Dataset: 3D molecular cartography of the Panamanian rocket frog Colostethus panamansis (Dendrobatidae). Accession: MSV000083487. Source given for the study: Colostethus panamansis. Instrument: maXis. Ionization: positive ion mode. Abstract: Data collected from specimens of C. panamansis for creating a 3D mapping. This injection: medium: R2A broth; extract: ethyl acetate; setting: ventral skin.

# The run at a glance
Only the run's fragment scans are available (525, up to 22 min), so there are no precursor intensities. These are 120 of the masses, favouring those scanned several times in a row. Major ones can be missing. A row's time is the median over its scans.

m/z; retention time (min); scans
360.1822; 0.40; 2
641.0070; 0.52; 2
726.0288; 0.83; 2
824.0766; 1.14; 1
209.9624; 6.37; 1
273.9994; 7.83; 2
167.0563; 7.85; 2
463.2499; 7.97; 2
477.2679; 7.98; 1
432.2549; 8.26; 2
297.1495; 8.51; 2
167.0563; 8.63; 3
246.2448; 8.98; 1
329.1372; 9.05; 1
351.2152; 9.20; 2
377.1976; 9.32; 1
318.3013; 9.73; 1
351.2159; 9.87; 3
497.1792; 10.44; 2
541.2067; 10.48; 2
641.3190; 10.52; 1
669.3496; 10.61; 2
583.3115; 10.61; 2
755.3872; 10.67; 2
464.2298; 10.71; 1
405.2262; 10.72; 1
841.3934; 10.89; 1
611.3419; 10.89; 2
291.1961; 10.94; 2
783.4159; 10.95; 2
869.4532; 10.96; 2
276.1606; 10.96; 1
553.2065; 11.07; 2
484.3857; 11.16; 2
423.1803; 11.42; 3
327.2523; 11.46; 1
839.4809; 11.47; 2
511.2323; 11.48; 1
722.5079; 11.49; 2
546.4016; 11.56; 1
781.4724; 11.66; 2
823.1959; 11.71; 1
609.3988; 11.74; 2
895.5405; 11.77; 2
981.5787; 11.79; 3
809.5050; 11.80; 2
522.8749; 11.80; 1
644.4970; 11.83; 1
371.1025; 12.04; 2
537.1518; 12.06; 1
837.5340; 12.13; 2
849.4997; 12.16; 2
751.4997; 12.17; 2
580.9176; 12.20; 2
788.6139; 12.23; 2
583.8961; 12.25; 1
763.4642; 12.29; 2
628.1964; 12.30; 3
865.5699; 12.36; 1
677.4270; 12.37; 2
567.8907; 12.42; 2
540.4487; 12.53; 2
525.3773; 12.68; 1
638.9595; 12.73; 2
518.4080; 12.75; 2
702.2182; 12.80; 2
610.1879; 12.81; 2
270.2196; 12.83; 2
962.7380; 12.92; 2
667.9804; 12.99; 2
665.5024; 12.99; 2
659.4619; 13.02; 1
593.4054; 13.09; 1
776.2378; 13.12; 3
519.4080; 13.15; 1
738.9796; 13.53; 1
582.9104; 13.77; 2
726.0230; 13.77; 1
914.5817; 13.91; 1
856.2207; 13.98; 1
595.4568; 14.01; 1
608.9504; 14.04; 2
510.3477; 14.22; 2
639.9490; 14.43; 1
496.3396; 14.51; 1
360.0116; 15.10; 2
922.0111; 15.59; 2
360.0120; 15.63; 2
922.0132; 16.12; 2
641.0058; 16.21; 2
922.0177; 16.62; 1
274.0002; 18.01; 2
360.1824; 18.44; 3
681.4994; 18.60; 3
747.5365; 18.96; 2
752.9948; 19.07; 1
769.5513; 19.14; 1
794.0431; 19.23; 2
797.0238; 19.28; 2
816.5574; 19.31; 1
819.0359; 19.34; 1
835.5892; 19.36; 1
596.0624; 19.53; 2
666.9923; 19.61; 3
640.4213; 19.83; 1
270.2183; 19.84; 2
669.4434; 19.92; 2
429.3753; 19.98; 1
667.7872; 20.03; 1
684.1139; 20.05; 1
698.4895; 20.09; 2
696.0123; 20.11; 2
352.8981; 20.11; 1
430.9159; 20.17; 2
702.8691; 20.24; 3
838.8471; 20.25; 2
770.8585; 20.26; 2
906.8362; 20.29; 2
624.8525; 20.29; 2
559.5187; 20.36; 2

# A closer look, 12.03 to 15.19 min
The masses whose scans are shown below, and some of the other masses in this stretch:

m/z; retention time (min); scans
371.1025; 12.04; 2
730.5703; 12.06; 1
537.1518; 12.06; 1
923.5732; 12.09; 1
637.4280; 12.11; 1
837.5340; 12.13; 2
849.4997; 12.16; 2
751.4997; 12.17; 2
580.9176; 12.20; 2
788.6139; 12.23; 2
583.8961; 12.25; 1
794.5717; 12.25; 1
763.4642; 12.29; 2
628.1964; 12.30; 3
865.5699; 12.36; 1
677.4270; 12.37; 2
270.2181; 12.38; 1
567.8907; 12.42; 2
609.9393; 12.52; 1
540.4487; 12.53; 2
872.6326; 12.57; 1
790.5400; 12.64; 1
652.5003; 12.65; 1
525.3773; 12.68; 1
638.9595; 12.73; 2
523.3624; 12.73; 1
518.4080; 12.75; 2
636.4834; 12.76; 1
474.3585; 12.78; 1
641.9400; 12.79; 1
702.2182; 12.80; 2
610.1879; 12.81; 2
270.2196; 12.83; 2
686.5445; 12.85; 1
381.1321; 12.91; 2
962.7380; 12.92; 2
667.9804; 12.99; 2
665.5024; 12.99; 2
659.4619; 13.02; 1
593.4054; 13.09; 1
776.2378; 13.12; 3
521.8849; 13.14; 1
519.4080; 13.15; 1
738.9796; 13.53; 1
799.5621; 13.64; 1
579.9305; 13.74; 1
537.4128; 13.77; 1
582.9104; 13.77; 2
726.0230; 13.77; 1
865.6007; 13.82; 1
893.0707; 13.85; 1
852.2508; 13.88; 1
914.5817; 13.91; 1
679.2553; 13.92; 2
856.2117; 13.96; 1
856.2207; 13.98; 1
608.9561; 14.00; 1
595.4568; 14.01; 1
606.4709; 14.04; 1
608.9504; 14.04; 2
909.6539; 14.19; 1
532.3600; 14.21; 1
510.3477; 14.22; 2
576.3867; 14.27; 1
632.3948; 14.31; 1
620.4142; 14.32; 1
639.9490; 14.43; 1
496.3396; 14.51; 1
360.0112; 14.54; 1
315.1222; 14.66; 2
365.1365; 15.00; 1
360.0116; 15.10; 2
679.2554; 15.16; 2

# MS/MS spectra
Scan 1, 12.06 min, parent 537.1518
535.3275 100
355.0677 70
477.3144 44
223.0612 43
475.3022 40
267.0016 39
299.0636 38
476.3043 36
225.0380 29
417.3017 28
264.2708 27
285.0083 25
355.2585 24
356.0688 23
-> Reads as siloxane background ion. A better scan would help confirm this.

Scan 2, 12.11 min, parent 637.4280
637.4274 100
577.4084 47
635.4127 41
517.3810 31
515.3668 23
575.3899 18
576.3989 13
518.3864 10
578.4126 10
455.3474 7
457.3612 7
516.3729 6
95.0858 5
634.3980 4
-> Best ion formula, uncertain: C34H62NaO9+.
Assigned peaks: 637.4274 precursor | 577.4084 C32H58NaO7+ (loss of C2H4O2) | 517.3810 C30H54NaO5+ | 515.3668 C30H52NaO5+ | 457.3612 C28H50NaO3+ | 455.3474 C28H48NaO3+ | 95.0858 C7H11+

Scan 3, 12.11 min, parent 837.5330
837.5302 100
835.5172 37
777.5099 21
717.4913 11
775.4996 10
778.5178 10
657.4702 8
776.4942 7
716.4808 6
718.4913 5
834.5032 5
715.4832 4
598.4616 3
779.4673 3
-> Losses from the precursor: C2H4O2 to 777.5099, C6H12O6 to 657.4702.

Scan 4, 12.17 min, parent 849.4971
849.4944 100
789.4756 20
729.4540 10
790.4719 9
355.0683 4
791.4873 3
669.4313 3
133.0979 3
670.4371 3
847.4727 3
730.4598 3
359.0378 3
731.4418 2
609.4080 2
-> Losses from the precursor: C2H4O2 to 789.4756, C6H12O6 to 669.4313.

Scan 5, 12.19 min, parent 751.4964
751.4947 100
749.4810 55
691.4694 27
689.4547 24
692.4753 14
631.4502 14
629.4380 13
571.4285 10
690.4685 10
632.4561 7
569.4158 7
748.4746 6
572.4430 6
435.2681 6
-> Losses from the precursor: C2H4O2 to 691.4694, C6H12O6 to 571.4285.

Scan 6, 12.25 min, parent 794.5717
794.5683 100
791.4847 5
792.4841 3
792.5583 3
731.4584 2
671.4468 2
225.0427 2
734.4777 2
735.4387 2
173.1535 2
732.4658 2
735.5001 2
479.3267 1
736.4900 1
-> Losses from the precursor: C3H9N to 735.5001.

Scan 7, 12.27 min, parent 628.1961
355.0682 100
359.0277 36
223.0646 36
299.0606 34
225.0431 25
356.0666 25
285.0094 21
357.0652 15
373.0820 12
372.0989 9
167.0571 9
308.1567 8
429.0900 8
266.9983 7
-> Reads as siloxane background ion.

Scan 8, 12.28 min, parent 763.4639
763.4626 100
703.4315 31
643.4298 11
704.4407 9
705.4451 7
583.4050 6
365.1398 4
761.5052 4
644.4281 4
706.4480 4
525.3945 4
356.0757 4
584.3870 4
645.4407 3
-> Losses from the precursor: C6H12O6 to 583.4050.

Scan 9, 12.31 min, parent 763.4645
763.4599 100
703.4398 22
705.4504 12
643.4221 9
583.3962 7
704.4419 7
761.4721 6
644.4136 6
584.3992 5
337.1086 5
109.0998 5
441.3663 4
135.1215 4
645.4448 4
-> Losses from the precursor: C2H4O2 to 703.4398, C6H12O6 to 583.3962.

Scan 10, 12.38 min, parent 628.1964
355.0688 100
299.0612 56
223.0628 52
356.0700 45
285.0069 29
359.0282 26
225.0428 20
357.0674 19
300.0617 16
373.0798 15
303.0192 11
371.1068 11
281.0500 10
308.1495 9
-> Reads as siloxane background ion.

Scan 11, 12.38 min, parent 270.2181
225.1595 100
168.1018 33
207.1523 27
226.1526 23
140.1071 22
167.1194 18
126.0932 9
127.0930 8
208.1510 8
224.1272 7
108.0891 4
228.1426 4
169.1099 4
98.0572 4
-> Likely formula C14H27N3O2 ([M+H]+, ion C14H28N3O2+).
Assigned peaks: 226.1526 C11H20N3O2+ (loss of C3H8) | 225.1595 C12H21N2O2+ (loss of C2H7N) | 168.1018 C9H14NO2+ | 167.1194 C9H15N2O+ | 140.1071 C8H14NO+ | 126.0932 C7H12NO+

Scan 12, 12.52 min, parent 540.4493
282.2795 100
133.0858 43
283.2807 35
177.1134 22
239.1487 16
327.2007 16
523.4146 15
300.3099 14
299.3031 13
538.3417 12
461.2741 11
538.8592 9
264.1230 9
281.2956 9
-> Best ion formula, uncertain: C28H62NO8+.
Assigned peaks: 523.4146 C28H59O8+ (loss of NH3) | 327.2007 C14H31O8+ | 282.2795 C18H36NO+ | 239.1487 C10H23O6+

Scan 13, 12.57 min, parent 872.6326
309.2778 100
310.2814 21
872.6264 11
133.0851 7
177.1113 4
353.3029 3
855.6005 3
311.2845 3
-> Best ion formula, uncertain: C44H90NO15+.
Possible structures for C44H86O15 [M+NH4]+ (probability): CCCCCCCCC=CCCCCCCCC(=O)OCCOCCOCCOCCOCCOCCOCCOCCOCCOCCOCCOCCOCCO (in silico): 22% | not listed: 78%
Assigned peaks: 872.6264 precursor | 309.2778 C20H37O2+ | 177.1113 C8H17O4+ | 133.0851 C6H13O3+

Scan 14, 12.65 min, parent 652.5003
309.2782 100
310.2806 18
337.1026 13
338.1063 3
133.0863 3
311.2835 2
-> [M+NH4]+ of C34H66O10; a weak lead is CCCCCCCCC=CCCCCCCCC(=O)OCCOCCOCCOCCOCCOCCOCCOCCO or something close to it.
Assigned peaks: 309.2782 C20H37O2+

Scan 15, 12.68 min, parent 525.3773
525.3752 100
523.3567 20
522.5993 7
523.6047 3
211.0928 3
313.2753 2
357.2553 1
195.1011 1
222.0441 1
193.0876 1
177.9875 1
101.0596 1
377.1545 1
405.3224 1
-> Composition C28H54NaO7+; not identified further. A better scan would help confirm this.

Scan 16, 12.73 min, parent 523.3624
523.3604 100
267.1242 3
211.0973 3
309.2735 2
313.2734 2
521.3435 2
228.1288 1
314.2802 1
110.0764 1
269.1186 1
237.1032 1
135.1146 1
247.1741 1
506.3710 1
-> Composition C28H52NaO7+; not identified further. Another ion of the same compound would help confirm this.

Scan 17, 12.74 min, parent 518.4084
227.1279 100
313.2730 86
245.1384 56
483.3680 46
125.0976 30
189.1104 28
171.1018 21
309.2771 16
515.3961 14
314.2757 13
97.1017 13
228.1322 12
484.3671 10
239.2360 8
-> Best ion formula, uncertain: C28H56NO7+.
Assigned peaks: 484.3671 C27H50NO6+ | 483.3680 C28H51O6+ (loss of H2O + NH3) | 313.2730 C19H37O3+ | 309.2771 C20H37O2+ | 245.1384 C12H21O5+ | 239.2360 C16H31O+ | 227.1279 C12H19O4+ | 189.1104 C9H17O4+ | 171.1018 C9H15O3+ | 125.0976 C8H13O+ | 97.1017 C7H13+

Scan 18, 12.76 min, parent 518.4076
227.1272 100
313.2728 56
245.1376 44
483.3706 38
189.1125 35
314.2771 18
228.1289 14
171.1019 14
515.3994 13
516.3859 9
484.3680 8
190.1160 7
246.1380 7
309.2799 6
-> Best ion formula, uncertain: C28H56NO7+.
Assigned peaks: 484.3680 C27H50NO6+ | 483.3706 C28H51O6+ (loss of H2O + NH3) | 313.2728 C19H37O3+ | 309.2799 C20H37O2+ | 245.1376 C12H21O5+ | 227.1272 C12H19O4+ | 189.1125 C9H17O4+ | 171.1019 C9H15O3+

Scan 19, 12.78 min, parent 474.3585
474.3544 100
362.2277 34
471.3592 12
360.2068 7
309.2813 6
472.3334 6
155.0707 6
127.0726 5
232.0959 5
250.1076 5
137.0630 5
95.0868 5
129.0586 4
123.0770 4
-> Best ion formula, uncertain: C29H48NO4+.

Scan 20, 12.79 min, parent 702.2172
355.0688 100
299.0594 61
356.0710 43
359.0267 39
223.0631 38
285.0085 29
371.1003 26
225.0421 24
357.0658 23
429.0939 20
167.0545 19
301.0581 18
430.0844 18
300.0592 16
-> Reads as siloxane background ion.

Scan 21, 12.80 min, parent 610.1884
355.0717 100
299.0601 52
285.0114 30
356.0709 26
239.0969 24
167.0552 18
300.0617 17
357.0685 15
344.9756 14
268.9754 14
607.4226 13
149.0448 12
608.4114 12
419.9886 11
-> Reads as siloxane background ion.

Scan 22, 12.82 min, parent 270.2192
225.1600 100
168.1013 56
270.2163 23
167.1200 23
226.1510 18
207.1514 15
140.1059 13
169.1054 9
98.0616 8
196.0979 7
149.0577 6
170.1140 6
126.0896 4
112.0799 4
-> Best ion formula, uncertain: C14H28N3O2+. A better scan would help confirm this.
Assigned peaks: 270.2163 precursor | 225.1600 C12H21N2O2+ (loss of C2H7N) | 207.1514 C12H19N2O+ | 168.1013 C9H14NO2+ | 140.1059 C8H14NO+ | 126.0896 C7H12NO+ | 98.0616 C5H8NO+

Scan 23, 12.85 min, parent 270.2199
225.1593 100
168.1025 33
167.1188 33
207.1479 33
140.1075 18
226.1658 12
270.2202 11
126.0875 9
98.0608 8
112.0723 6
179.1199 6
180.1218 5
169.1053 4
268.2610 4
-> Likely formula C14H27N3O2 ([M+H]+, ion C14H28N3O2+).
Assigned peaks: 270.2202 precursor | 225.1593 C12H21N2O2+ (loss of C2H7N) | 207.1479 C12H19N2O+ | 168.1025 C9H14NO2+ | 167.1188 C9H15N2O+ | 140.1075 C8H14NO+ | 98.0608 C5H8NO+

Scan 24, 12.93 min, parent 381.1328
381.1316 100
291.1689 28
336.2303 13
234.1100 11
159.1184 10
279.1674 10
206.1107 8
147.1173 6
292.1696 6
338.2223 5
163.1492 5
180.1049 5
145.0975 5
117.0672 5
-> Low-mass fragments fit 163.1492 C12H19+.

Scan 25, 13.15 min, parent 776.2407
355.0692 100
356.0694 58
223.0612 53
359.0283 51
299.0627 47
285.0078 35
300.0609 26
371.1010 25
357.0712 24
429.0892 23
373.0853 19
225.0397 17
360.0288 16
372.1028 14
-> Reads as siloxane background ion.

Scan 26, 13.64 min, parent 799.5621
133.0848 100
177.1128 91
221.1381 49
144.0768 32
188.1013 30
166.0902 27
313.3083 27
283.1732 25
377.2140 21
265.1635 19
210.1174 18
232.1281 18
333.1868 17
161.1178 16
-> Not annotated.

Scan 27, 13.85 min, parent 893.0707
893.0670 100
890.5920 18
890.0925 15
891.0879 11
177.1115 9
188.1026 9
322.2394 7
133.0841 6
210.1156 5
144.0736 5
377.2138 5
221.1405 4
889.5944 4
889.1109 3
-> Unknown.

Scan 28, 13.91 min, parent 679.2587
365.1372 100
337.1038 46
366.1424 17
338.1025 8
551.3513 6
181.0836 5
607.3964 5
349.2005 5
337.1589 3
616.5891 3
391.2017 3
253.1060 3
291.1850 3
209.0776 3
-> Unassigned.

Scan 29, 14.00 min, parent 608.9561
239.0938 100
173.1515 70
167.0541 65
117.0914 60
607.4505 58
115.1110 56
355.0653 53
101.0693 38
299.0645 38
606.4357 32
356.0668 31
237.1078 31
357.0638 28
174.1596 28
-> Low-mass fragments fit 174.1596 C8H20N3O+, 101.0693 C4H9N2O+.

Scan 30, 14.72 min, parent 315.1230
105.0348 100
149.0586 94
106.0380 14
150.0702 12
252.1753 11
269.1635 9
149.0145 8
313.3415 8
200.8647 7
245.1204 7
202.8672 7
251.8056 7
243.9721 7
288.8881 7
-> [M+H]+ of C18H18O5; probably Diethylene glycol dibenzoate, O=C(OCCOCCOC(=O)c1ccccc1)c1ccccc1 or a near isomer.
Possible structures for C18H18O5 [M+H]+ (probability): Diethylene glycol dibenzoate, O=C(OCCOCCOC(=O)c1ccccc1)c1ccccc1: 43% | 2-[2-(2-benzoyloxyethoxy)ethyl]benzoic acid, O=C(OCCOCCc1ccccc1C(=O)O)c1ccccc1: 6% | not listed: 51%
Assigned peaks: 149.0586 C9H9O2+ | 105.0348 C7H5O+

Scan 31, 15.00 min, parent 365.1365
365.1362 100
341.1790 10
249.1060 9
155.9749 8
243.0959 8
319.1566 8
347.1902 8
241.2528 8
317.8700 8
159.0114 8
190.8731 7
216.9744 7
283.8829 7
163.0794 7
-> Best ion formula, uncertain: C20H22NaO5+. Another ion of the same compound would help confirm this.

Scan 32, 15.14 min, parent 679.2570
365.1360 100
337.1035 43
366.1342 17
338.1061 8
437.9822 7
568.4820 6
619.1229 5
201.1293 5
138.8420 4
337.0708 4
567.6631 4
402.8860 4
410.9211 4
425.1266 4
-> Formula candidates: C40H39O10+ 0.14.

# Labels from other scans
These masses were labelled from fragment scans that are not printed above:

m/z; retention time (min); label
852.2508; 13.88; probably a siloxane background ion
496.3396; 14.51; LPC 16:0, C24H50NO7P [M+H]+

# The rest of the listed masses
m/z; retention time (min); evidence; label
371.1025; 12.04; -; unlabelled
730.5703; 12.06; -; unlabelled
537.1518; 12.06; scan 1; probably a siloxane background ion
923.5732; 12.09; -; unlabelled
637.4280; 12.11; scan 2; tentatively C34H62NaO9+
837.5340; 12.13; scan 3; unlabelled
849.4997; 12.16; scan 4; unlabelled
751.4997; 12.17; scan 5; unlabelled
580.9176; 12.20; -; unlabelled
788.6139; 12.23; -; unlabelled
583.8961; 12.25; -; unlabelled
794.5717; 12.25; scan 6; unlabelled
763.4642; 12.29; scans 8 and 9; unlabelled
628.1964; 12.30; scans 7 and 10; probably a siloxane background ion
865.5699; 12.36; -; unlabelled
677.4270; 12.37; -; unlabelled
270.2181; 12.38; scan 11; probably C14H27N3O2 [M+H]+
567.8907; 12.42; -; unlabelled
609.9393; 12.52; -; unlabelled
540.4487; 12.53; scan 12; tentatively C28H62NO8+
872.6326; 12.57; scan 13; tentatively C44H90NO15+
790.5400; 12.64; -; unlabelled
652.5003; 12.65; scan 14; tentatively CCCCCCCCC=CCCCCCCCC(=O)OCCOCCOCCOCCOCCOCCOCCOCCO or an isomer, C34H66O10 [M+NH4]+, usually a lab contaminant
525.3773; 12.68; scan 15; probably C28H54NaO7+
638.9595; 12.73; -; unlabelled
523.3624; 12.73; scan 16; probably C28H52NaO7+
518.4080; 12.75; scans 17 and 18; tentatively C28H56NO7+
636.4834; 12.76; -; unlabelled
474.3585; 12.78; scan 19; tentatively C29H48NO4+
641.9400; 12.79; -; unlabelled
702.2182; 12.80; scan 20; probably a siloxane background ion
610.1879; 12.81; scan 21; probably a siloxane background ion
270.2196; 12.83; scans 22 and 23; probably C14H27N3O2 [M+H]+
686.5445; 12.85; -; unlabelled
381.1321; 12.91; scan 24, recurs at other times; unlabelled (perhaps background, or a peak's tail)
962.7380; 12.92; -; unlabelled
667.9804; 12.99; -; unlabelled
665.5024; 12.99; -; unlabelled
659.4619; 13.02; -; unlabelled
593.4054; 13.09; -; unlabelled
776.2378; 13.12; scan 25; probably a siloxane background ion
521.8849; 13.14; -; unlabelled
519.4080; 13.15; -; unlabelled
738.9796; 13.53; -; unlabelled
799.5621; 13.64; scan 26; unlabelled
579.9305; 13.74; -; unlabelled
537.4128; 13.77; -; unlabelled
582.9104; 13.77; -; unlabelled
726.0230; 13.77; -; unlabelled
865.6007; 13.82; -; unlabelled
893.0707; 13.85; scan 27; unlabelled
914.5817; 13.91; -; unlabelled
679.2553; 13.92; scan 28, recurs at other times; unlabelled (perhaps background, or a peak's tail)
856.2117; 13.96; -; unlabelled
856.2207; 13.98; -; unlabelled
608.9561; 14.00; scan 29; unlabelled
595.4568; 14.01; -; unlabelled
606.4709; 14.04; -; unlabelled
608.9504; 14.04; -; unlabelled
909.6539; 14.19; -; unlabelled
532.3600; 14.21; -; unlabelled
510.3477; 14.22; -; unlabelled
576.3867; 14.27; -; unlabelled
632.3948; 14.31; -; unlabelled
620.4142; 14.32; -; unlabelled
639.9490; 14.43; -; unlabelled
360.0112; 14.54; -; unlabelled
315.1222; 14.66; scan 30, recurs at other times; likely Diethylene glycol dibenzoate or an isomer, C18H18O5 [M+H]+, usually a lab contaminant (perhaps background, or a peak's tail)
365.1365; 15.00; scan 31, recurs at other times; tentatively C20H22NaO5+ (perhaps background, or a peak's tail)
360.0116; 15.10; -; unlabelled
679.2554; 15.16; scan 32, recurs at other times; unlabelled (perhaps background, or a peak's tail)